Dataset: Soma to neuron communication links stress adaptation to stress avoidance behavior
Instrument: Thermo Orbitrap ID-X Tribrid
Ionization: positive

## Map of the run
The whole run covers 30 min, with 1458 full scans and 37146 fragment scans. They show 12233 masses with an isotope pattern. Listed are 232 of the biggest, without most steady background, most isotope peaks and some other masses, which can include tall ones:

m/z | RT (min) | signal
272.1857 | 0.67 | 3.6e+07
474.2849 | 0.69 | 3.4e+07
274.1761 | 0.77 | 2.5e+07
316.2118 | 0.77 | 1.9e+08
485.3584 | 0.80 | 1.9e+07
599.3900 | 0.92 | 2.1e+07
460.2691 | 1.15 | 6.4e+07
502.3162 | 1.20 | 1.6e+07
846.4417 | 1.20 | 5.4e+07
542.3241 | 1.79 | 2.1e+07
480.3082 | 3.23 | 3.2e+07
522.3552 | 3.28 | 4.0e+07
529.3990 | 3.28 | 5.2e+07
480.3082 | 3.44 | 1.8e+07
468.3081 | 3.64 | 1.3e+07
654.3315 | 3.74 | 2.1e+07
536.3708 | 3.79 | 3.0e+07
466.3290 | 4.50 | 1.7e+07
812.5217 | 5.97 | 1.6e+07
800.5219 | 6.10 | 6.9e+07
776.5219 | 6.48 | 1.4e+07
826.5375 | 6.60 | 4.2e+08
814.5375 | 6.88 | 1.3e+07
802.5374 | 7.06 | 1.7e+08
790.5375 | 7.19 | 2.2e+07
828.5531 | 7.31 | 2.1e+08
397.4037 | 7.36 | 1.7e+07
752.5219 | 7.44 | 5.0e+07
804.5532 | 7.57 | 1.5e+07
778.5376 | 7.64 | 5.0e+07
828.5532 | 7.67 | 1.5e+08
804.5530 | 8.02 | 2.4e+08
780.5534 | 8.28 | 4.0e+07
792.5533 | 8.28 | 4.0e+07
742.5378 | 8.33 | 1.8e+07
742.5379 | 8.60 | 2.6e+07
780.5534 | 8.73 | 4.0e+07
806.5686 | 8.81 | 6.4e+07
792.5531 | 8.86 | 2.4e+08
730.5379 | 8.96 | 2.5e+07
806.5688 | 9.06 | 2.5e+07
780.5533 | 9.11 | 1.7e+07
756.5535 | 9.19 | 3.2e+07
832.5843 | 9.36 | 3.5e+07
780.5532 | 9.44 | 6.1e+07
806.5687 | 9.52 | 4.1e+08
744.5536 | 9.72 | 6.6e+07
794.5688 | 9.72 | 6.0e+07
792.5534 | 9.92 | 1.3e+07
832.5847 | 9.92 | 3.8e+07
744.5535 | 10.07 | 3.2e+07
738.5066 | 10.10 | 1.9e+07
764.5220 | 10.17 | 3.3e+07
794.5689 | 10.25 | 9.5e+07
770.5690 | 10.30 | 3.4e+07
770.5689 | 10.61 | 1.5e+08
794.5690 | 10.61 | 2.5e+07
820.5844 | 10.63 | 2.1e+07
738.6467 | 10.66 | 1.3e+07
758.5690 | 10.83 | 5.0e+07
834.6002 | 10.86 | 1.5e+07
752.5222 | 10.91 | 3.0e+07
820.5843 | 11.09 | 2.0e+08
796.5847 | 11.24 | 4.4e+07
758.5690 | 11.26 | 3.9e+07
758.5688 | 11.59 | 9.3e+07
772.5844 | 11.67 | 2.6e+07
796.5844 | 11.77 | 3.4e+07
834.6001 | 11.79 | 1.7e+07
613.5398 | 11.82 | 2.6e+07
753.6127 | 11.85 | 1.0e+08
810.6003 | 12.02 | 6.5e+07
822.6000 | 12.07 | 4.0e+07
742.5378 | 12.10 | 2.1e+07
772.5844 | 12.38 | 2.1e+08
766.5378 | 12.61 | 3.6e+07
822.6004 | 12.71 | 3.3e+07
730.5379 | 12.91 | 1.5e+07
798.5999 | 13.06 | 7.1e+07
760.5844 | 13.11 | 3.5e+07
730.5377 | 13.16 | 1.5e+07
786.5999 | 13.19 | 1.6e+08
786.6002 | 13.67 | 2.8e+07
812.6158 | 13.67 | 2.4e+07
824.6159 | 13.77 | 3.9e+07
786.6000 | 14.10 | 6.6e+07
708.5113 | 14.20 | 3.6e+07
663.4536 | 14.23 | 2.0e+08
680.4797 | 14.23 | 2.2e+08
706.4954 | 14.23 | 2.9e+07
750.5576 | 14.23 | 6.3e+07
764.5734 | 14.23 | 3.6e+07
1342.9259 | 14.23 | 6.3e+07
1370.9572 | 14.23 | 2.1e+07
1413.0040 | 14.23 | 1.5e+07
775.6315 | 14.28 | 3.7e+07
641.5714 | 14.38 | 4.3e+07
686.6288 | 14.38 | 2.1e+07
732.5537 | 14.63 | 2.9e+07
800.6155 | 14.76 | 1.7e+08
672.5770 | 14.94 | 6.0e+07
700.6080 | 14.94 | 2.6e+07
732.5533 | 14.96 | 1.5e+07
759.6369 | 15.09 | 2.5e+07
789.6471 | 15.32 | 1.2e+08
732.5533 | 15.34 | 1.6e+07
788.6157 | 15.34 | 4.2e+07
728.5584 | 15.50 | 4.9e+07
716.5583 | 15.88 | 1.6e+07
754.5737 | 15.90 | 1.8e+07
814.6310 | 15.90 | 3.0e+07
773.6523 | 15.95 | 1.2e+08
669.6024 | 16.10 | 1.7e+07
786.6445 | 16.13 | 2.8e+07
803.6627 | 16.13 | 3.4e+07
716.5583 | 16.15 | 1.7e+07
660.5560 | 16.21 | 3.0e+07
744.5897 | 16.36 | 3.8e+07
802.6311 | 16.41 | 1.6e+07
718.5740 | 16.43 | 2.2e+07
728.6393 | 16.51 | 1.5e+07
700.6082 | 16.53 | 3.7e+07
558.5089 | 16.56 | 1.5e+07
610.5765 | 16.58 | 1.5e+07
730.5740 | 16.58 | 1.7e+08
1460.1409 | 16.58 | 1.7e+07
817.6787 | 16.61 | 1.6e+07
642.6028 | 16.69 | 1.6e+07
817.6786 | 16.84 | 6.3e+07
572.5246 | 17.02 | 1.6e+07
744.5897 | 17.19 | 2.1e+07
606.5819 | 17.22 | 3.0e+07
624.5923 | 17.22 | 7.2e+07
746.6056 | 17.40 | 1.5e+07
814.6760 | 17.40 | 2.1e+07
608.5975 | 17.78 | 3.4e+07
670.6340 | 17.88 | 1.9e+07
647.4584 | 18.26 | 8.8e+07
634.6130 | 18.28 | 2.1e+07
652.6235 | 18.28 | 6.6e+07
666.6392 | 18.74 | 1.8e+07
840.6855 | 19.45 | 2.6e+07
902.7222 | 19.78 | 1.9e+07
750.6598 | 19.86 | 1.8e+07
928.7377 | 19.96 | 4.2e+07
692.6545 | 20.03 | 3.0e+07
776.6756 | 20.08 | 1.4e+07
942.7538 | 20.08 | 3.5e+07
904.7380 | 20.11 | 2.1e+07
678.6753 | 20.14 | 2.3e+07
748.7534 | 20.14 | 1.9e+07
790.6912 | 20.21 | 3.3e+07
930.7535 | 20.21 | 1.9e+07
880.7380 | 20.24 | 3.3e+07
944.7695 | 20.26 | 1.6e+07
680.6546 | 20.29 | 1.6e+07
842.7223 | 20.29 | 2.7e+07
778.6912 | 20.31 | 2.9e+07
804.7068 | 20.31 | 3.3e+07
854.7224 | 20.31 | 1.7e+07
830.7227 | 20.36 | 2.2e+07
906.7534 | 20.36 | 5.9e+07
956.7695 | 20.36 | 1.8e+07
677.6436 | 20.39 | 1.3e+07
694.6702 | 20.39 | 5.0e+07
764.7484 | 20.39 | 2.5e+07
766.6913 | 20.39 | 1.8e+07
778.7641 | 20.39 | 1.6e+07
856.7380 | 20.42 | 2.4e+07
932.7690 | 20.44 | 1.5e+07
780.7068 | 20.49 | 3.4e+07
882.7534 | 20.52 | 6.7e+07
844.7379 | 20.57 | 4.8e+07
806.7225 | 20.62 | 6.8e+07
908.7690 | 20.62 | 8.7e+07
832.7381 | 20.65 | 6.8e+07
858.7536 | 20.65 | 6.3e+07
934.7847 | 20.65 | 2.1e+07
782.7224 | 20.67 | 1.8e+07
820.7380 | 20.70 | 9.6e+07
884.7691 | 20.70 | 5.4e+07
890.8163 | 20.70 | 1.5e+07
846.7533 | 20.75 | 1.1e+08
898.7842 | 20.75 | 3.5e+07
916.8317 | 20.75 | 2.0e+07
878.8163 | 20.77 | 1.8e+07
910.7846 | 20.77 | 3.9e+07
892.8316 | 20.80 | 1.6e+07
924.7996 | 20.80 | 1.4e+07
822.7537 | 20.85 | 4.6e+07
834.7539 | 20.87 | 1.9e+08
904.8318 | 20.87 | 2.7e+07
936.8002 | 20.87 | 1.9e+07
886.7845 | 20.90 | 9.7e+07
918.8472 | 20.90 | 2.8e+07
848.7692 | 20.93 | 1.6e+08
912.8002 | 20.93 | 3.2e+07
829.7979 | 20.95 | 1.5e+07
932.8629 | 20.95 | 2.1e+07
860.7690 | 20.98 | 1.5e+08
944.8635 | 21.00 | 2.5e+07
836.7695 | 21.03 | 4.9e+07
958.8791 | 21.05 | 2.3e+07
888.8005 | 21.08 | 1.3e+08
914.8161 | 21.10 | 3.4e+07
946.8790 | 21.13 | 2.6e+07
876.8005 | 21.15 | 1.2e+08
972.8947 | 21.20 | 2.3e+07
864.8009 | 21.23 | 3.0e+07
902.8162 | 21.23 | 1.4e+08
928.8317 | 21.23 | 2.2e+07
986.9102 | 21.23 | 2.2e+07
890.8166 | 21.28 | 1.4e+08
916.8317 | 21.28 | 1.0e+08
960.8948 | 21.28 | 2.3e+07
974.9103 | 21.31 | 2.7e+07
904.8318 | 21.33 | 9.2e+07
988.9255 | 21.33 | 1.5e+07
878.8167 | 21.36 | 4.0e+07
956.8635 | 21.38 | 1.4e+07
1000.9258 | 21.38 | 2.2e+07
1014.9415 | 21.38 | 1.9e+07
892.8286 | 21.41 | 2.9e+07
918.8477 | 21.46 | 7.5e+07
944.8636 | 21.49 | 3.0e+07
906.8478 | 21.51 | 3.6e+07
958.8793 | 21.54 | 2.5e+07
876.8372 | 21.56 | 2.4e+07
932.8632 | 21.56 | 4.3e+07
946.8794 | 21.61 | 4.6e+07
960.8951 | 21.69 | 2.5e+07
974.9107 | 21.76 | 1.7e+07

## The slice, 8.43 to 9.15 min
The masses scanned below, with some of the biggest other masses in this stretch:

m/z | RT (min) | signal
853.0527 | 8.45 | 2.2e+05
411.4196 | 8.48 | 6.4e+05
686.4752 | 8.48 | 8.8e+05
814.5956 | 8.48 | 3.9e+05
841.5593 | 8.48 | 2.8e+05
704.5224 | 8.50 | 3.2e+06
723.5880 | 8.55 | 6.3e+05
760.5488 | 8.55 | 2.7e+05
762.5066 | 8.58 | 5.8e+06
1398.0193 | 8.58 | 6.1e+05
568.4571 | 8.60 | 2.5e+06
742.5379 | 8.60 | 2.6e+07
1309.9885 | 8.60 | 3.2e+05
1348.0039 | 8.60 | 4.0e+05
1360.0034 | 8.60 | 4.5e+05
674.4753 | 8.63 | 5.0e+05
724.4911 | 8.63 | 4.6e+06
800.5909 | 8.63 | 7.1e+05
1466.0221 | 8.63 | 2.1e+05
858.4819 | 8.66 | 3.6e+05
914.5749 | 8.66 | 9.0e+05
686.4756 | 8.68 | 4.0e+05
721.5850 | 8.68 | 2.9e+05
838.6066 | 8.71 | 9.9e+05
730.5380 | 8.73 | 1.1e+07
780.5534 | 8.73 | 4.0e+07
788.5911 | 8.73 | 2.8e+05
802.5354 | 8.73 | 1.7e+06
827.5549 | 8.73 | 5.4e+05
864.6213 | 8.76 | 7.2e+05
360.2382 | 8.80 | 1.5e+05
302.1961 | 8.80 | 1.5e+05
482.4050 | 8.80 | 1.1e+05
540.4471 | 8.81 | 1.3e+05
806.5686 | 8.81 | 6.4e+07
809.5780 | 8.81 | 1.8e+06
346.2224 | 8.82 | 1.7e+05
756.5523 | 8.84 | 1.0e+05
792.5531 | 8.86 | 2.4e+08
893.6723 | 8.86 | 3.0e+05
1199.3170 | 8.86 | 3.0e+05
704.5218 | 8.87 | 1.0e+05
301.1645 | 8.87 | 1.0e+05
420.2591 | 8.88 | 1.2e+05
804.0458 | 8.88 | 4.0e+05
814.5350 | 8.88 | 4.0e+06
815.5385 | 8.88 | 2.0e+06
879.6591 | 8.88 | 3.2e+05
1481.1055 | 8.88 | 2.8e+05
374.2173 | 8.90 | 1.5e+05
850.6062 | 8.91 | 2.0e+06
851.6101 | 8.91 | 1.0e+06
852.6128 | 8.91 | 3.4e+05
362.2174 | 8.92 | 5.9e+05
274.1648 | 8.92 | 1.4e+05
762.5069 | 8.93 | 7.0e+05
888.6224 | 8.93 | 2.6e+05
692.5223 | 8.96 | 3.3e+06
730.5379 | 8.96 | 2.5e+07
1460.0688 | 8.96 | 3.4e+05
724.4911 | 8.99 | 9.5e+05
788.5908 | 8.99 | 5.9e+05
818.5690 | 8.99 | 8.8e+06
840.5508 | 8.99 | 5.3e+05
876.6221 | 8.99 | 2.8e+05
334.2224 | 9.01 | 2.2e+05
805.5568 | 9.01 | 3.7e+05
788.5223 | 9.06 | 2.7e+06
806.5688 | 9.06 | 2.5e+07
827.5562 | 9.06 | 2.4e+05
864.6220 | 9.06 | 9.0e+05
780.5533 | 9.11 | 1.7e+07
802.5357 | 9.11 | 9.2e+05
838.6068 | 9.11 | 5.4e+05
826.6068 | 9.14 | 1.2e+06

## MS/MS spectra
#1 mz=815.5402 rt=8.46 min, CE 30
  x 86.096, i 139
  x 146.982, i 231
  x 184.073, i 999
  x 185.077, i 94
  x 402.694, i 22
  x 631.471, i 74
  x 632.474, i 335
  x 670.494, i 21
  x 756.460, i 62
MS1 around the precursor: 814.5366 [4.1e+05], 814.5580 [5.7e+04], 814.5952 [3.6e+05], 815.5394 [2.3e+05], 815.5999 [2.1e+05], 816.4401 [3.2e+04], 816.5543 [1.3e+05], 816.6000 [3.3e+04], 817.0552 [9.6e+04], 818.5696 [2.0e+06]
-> Composition C45H78NNaO8P+; not identified further. The selected precursor is its M+1 isotope peak. Estimated probability 0.94.

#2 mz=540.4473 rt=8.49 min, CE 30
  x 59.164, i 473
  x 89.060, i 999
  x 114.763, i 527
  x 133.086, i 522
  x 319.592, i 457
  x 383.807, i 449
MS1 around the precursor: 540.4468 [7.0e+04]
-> Composition C28H62NO8+; not identified further. A better scan would help confirm this. Much of the strong signal is not assigned to this ion.

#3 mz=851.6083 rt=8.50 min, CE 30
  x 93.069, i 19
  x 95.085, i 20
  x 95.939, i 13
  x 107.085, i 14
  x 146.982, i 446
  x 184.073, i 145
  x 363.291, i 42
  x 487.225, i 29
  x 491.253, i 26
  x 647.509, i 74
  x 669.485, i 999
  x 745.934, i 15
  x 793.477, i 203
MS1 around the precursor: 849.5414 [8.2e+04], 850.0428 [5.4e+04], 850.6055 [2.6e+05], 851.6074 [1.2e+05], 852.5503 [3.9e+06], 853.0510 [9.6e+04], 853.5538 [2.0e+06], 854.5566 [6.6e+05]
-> Ion formula probably C44H88N2O11P+. This ion alone may not settle the call.

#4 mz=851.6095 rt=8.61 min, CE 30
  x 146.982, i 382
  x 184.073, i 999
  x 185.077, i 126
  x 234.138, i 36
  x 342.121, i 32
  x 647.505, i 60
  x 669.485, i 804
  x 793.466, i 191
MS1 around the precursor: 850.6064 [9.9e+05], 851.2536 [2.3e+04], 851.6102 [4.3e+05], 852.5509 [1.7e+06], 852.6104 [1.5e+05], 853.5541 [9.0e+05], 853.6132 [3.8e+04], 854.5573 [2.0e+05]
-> Ion formula probably C44H88N2O11P+. This ion alone may not settle the call.

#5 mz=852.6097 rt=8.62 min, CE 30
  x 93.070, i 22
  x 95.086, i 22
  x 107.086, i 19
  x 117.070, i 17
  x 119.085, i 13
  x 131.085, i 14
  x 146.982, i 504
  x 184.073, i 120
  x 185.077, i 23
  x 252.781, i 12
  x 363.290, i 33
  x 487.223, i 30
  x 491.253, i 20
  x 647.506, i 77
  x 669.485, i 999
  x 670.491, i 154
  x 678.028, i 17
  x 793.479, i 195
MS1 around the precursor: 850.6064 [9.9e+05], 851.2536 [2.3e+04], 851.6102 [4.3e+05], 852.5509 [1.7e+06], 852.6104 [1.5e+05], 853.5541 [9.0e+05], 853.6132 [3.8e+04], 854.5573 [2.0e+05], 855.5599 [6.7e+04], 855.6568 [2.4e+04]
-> Tentatively the lipid PC 40:5;O (C48H86NO9P, [M+H]+). This spectrum alone may not be enough to confirm it. Estimated probability 0.54. The spectrum may be mixed.
Peak formulas, by exact mass:
  m/z 184.073 C5H15NO4P+
  m/z 669.485 C38H70O7P+

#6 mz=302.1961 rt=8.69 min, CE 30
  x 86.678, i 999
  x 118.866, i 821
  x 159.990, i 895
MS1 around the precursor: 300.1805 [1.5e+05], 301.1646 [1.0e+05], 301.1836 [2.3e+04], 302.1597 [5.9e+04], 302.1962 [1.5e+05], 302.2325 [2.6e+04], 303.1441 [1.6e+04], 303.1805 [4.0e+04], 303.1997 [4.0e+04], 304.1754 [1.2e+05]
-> Ion formula probably C15H28NO5+. A better scan would help confirm this. Much of the strong signal is not assigned to this ion.

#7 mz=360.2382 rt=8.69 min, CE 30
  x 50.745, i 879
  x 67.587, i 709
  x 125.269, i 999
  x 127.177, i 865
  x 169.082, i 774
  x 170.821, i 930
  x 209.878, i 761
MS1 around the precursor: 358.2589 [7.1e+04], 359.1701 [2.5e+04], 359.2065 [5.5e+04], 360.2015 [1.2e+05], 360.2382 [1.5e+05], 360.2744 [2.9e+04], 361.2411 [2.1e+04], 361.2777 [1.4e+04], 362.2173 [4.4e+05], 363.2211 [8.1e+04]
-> Ion formula probably C18H34NO6+. A better scan would help confirm this. Much of the strong signal is not assigned to this ion.

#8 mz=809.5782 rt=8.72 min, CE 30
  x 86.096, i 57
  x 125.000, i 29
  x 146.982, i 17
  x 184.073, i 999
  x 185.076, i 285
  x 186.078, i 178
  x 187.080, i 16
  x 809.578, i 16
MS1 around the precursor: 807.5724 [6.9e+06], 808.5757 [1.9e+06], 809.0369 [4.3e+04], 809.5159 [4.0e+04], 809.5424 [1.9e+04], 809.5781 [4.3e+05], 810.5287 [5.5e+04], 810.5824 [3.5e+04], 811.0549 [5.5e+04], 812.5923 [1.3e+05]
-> Ion formula probably C45H82N2O8P+.
Peak formulas, by exact mass:
  m/z 86.096 C5H12N+
  m/z 184.073 C5H15NO4P+
  m/z 809.578 precursor

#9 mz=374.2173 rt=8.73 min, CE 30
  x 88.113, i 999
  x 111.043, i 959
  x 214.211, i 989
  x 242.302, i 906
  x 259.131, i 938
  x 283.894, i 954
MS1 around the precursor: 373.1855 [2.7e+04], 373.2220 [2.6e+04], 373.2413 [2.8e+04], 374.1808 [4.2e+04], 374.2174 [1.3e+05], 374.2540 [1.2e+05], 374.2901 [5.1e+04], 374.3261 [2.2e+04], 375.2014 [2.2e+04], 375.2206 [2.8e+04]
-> Ion formula probably C18H32NO7+. A better scan would help confirm this. The spectrum may be mixed.

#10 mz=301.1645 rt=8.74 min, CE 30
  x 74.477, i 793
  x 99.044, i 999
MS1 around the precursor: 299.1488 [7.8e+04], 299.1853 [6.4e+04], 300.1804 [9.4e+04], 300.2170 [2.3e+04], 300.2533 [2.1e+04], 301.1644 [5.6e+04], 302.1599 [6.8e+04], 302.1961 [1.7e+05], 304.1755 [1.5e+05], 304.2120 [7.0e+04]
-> Ion formula probably C15H25O6+. This ion alone may not settle the call. Estimated probability 0.87.
Peak formulas, by exact mass:
  m/z 99.044 C5H7O2+

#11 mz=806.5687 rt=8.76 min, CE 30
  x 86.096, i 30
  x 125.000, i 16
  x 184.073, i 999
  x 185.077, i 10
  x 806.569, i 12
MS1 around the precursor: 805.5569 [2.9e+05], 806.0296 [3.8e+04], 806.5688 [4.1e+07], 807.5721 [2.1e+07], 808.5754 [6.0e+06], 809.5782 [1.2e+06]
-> Lipid PC 38:6 (C46H80NO8P, [M+H]+); chains and positions are not fixed. Estimated probability 0.96.
Peak formulas, by exact mass:
  m/z 184.073 C5H15NO4P+
  m/z 806.569 precursor

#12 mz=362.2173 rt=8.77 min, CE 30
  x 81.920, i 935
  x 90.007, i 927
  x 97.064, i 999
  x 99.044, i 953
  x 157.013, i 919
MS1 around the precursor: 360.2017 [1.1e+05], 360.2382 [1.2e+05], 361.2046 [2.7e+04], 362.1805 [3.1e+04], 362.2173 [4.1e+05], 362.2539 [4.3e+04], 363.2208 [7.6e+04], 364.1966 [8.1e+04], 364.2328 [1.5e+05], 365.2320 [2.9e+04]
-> Ion formula probably C17H32NO7+. A better scan would help confirm this. Estimated probability 0.71.
Ranked candidates for C17H28O7 [M+NH4]+:
  [6-oxo-6-(2-prop-2-enoyloxyethoxy)hexyl] 6-hydroxyhexanoate, C=CC(=O)OCCOC(=O)CCCCCOC(=O)CCCCCO (19%)
  something else (81%)
Peak formulas, by exact mass:
  m/z 97.064 C6H9O+
  m/z 99.044 C5H7O2+
  m/z 157.013 C6H5O5+

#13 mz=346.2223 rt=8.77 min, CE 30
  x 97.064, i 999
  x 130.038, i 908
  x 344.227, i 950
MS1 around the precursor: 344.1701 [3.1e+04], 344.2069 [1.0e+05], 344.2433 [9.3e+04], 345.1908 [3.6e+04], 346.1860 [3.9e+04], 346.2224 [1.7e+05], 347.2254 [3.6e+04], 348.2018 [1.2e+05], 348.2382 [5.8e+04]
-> Ion formula probably C17H32NO6+. A better scan would help confirm this. Much of the strong signal is not assigned to this ion.

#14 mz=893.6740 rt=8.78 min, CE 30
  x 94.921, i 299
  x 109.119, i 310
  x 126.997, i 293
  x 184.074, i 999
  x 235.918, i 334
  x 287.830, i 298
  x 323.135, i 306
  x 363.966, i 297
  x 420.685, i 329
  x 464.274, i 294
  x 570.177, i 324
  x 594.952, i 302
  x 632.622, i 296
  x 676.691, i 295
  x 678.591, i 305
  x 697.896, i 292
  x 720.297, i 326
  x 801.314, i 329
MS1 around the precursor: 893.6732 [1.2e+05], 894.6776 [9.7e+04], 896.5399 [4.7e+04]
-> Ion formula probably C51H94N2O8P+. Much of the strong signal is not assigned to this ion.

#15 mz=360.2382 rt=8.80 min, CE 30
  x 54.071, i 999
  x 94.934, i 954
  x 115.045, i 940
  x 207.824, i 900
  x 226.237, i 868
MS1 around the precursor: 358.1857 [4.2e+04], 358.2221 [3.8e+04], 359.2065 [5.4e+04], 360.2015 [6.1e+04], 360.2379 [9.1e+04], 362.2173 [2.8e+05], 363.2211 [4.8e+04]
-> Ion formula probably C18H34NO6+. A better scan would help confirm this. Much of the strong signal is not assigned to this ion.

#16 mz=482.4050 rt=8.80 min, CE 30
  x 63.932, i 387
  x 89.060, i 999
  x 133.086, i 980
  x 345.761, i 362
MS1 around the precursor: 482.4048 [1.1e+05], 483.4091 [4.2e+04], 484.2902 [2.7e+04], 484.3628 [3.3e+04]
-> Likely formula C25H52O7 ([M+NH4]+, ion C25H56NO7+). Estimated probability 0.92. Class: Organooxygen compounds. A better scan would help confirm this.

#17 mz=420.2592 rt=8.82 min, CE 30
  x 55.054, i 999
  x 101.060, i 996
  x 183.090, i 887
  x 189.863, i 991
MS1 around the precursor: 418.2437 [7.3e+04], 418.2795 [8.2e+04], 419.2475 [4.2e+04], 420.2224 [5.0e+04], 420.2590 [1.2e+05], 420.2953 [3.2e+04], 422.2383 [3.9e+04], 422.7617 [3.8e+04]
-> Ion formula probably C20H38NO8+. This ion alone may not settle the call. Estimated probability 0.57.
Peak formulas, by exact mass:
  m/z 55.054 C4H7+
  m/z 101.060 C5H9O2+

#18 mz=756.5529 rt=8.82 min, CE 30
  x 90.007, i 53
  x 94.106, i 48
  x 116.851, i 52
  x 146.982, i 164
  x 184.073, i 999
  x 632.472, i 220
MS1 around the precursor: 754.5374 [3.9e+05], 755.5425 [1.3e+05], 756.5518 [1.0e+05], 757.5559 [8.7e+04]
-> Likely formula C42H78NO8P ([M+H]+, ion C42H79NO8P+). Estimated probability 0.78.
Peak formulas, by exact mass:
  m/z 184.073 C5H15NO4P+

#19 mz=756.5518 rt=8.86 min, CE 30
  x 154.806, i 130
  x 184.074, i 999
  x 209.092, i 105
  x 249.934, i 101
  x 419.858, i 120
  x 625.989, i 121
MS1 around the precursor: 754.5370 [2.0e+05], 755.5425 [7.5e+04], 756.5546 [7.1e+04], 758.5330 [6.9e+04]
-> Lipid: PC 34:3 (C42H78NO8P, [M+H]+). Sum composition; the individual chains are not resolved.
Peak formulas, by exact mass:
  m/z 184.074 C5H15NO4P+

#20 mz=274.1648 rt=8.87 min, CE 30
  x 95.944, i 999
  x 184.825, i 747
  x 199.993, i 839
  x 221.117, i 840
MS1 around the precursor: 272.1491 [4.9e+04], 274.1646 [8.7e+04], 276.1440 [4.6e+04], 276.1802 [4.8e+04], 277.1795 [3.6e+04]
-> Composition C13H24NO5+; not identified further. A better scan would help confirm this. Much of the strong signal is not assigned to this ion.

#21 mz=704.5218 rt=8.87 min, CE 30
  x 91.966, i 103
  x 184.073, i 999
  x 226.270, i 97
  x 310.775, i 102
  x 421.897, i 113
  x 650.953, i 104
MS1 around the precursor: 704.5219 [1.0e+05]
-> phosphatidylcholine; PC 30:1; C38H74NO8P; [M+H]+. Only the total of carbons and double bonds is known.
Peak formulas, by exact mass:
  m/z 184.073 C5H15NO4P+

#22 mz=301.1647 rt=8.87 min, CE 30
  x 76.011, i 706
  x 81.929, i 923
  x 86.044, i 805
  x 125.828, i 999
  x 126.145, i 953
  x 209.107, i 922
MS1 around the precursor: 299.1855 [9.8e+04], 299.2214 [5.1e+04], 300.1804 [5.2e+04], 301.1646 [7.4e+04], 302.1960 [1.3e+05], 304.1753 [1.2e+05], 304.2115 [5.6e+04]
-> Ion formula probably C15H25O6+. This ion alone may not settle the call. Much of the strong signal is not assigned to this ion.

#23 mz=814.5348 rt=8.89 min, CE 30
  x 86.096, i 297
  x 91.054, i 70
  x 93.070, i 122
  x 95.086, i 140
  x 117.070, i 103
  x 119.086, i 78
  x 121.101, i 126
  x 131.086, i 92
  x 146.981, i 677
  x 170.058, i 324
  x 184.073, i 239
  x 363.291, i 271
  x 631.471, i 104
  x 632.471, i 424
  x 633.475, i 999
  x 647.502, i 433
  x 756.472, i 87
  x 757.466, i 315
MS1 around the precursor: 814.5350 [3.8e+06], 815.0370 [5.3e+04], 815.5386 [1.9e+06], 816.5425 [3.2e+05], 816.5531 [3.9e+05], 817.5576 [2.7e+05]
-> Ion formula probably C45H78NNaO8P+.
Peak formulas, by exact mass:
  m/z 86.096 C5H12N+
  m/z 91.054 C7H7+
  m/z 93.070 C7H9+
  m/z 95.086 C7H11+
  m/z 117.070 C9H9+
  m/z 119.086 C9H11+
  m/z 121.101 C9H13+
  m/z 131.086 C10H11+
  m/z 146.981 C2H5NaO4P+
  m/z 363.291 C26H37N+•
  m/z 631.471 C42H63O4+
  m/z 647.502 C43H67O4+
  m/z 757.466 C41H69NNaO8P+•

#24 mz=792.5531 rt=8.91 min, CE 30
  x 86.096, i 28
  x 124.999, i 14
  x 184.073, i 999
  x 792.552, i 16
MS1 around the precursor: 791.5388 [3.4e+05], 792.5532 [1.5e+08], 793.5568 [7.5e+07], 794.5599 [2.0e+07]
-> Ion formula probably C45H79NO8P+.
Peak formulas, by exact mass:
  m/z 184.073 C5H15NO4P+
  m/z 792.552 precursor

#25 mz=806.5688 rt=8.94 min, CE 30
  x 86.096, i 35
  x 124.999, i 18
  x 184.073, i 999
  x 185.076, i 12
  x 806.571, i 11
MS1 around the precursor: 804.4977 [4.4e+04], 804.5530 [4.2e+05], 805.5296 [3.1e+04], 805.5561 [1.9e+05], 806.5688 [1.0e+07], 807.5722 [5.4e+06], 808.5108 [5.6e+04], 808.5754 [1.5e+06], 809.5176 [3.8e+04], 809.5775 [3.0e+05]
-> Lipid PC 38:6 (C46H80NO8P, [M+H]+); chains and positions are not fixed. Estimated probability 0.96.
Peak formulas, by exact mass:
  m/z 184.073 C5H15NO4P+
  m/z 806.571 precursor

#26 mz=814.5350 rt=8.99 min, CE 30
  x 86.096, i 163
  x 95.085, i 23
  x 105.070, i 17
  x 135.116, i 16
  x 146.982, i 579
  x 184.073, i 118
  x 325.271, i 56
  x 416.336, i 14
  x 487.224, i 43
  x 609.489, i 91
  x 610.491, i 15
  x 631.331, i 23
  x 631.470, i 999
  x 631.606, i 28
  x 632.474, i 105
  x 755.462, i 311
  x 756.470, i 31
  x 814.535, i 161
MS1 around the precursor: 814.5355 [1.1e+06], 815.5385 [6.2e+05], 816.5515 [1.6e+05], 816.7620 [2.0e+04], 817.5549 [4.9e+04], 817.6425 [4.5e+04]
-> Likely formula C45H78NO8P ([M+Na]+, ion C45H78NNaO8P+). Estimated probability 0.99. Class: Glycerophospholipids.
Peak formulas, by exact mass:
  m/z 86.096 C5H12N+
  m/z 146.982 C2H5NaO4P+
  m/z 325.271 C18H38NaO3+
  m/z 755.462 C42H69NaO8P+
  m/z 814.535 precursor

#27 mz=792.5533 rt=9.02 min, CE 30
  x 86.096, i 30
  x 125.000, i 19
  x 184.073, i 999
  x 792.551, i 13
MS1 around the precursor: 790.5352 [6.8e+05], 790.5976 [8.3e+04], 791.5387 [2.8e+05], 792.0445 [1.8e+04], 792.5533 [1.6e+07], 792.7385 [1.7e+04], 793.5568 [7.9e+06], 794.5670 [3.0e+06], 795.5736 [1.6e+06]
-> Appears at about the same time as scan 26, and together they fit one molecule, C45H78NO8P, as [M+Na]+ there and [M+H]+ here. That would make the ion C45H79NO8P+.
Peak formulas, by exact mass:
  m/z 184.073 C5H15NO4P+
  m/z 792.551 precursor

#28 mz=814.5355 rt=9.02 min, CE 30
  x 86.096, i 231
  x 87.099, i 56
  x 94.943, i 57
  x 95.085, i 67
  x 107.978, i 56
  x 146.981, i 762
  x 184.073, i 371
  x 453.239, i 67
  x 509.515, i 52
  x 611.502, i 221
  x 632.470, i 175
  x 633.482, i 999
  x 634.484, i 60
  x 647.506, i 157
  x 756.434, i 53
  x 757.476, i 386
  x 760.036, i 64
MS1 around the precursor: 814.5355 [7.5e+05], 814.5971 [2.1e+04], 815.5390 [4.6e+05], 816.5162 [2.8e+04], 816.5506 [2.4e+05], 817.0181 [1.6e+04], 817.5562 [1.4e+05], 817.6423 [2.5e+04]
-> Ion formula probably C45H78NNaO8P+.
Peak formulas, by exact mass:
  m/z 86.096 C5H12N+
  m/z 95.085 C7H11+
  m/z 146.981 C2H5NaO4P+
  m/z 453.239 C24H38O6P+
  m/z 611.502 C40H67O4+
  m/z 633.482 C33H71NaO7P+
  m/z 757.476 C42H71NaO8P+

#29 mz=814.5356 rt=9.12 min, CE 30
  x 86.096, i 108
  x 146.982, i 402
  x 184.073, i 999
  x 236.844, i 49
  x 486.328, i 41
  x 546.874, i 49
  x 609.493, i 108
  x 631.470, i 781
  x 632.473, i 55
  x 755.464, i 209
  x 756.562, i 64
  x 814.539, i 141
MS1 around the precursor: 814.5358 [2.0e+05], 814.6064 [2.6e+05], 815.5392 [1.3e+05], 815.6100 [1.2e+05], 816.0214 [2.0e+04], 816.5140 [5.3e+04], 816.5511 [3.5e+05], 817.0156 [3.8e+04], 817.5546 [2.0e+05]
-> Composition C45H78NNaO8P+; not identified further. Estimated probability 0.99. Class: Glycerophospholipids.
Peak formulas, by exact mass:
  m/z 86.096 C5H12N+
  m/z 146.982 C2H5NaO4P+
  m/z 814.539 precursor

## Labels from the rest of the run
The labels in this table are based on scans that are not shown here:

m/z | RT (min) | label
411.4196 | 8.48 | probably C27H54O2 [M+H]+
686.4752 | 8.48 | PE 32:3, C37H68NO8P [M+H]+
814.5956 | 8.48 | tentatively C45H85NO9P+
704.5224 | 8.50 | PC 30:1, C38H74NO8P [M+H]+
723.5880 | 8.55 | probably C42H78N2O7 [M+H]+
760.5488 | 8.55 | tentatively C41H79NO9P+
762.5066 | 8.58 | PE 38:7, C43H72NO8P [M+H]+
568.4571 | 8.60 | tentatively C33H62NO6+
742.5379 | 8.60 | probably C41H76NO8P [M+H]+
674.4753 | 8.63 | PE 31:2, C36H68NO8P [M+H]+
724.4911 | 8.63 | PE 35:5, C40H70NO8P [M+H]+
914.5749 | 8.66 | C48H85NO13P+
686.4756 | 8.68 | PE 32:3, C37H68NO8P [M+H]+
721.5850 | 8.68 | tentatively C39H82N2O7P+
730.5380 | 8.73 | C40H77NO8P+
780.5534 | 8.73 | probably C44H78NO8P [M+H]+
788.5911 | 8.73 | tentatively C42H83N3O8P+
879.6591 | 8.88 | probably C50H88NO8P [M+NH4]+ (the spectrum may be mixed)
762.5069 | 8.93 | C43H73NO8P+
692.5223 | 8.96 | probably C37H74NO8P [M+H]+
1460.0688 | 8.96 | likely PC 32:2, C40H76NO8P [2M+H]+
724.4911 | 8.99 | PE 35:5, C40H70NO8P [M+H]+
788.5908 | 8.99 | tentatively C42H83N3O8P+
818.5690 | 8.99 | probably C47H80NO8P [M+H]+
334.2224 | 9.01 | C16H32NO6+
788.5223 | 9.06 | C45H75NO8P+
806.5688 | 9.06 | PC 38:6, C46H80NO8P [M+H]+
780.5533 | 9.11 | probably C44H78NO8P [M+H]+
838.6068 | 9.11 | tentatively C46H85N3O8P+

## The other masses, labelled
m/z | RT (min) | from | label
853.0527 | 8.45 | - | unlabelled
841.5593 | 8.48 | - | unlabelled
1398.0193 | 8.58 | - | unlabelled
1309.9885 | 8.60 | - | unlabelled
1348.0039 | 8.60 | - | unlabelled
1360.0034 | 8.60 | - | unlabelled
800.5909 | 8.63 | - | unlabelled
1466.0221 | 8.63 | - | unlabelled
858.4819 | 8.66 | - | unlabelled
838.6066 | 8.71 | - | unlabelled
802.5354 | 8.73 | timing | probably [M+Na]+ of the molecule that gives 780.5534 (C44H78NO8P)
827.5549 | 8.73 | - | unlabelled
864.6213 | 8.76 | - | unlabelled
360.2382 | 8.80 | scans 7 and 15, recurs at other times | tentatively C18H34NO6+ (the spectrum may be mixed) (perhaps background, or a peak's tail)
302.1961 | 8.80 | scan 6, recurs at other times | tentatively C15H28NO5+ (the spectrum may be mixed) (perhaps background, or a peak's tail)
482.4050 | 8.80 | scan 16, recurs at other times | probably C25H52O7 [M+NH4]+ (perhaps background, or a peak's tail)
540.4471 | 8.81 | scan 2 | probably C28H62NO8+ (the spectrum may be mixed)
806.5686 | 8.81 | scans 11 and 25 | PC 38:6, C46H80NO8P [M+H]+
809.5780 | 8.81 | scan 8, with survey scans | probably an isotope peak of 806.5686, and not the ion that its scan alone suggests
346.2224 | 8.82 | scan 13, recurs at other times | tentatively C17H32NO6+ (the spectrum may be mixed) (perhaps background, or a peak's tail)
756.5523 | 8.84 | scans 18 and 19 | PC 34:3, C42H78NO8P [M+H]+
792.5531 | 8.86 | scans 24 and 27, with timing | probably [M+H]+ of the molecule that gives 814.5350 (C45H78NO8P)
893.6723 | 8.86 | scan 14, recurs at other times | tentatively C51H94N2O8P+ (the spectrum may be mixed) (perhaps background, or a peak's tail)
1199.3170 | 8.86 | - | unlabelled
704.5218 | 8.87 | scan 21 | PC 30:1, C38H74NO8P [M+H]+
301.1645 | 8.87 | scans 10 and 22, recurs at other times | tentatively C15H25O6+ (perhaps background, or a peak's tail)
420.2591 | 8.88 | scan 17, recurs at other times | tentatively C20H38NO8+ (perhaps background, or a peak's tail)
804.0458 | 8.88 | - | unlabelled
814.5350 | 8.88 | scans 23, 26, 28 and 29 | probably C45H78NO8P [M+Na]+
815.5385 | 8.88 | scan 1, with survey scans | probably an isotope peak of 814.5350
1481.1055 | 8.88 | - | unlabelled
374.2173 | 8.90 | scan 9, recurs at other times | tentatively C18H32NO7+ (the spectrum may be mixed) (perhaps background, or a peak's tail)
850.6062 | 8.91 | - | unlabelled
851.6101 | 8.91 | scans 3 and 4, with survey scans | probably an isotope peak of 850.6062, and not the ion that its scan alone suggests
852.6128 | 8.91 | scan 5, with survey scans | probably an isotope peak of 850.6062, and not the ion that its scan alone suggests
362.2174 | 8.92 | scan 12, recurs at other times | tentatively C17H32NO7+ (perhaps background, or a peak's tail)
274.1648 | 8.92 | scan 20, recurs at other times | probably C13H24NO5+ (the spectrum may be mixed) (perhaps background, or a peak's tail)
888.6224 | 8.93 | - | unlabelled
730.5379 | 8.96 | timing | probably [M+H]+ of the molecule that gives 1460.0688 (likely PC 32:2)
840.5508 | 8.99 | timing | probably [M+Na]+ of the molecule that gives 818.5690 (C47H80NO8P)
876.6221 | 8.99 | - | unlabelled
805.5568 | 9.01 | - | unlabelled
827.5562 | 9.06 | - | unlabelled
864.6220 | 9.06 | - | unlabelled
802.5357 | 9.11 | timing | probably [M+Na]+ of the molecule that gives 780.5533 (C44H78NO8P)
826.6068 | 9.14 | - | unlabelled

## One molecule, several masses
- At 8.73 min, 2 masses probably come from one molecule, C44H78NO8P: 780.5534 [M+H]+ and 802.5354 [M+Na]+.
- At 8.88 min, 2 masses probably come from one molecule, C45H78NO8P: 814.5350 [M+Na]+ and 792.5531 [M+H]+.
- At 8.96 min, 2 masses probably come from one molecule, likely PC 32:2 (C40H76NO8P): 1460.0688 [2M+H]+ and 730.5379 [M+H]+.
- At 8.99 min, 2 masses probably come from one molecule, C47H80NO8P: 818.5690 [M+H]+ and 840.5508 [M+Na]+.
- At 9.11 min, 2 masses probably come from one molecule, C44H78NO8P: 780.5533 [M+H]+ and 802.5357 [M+Na]+.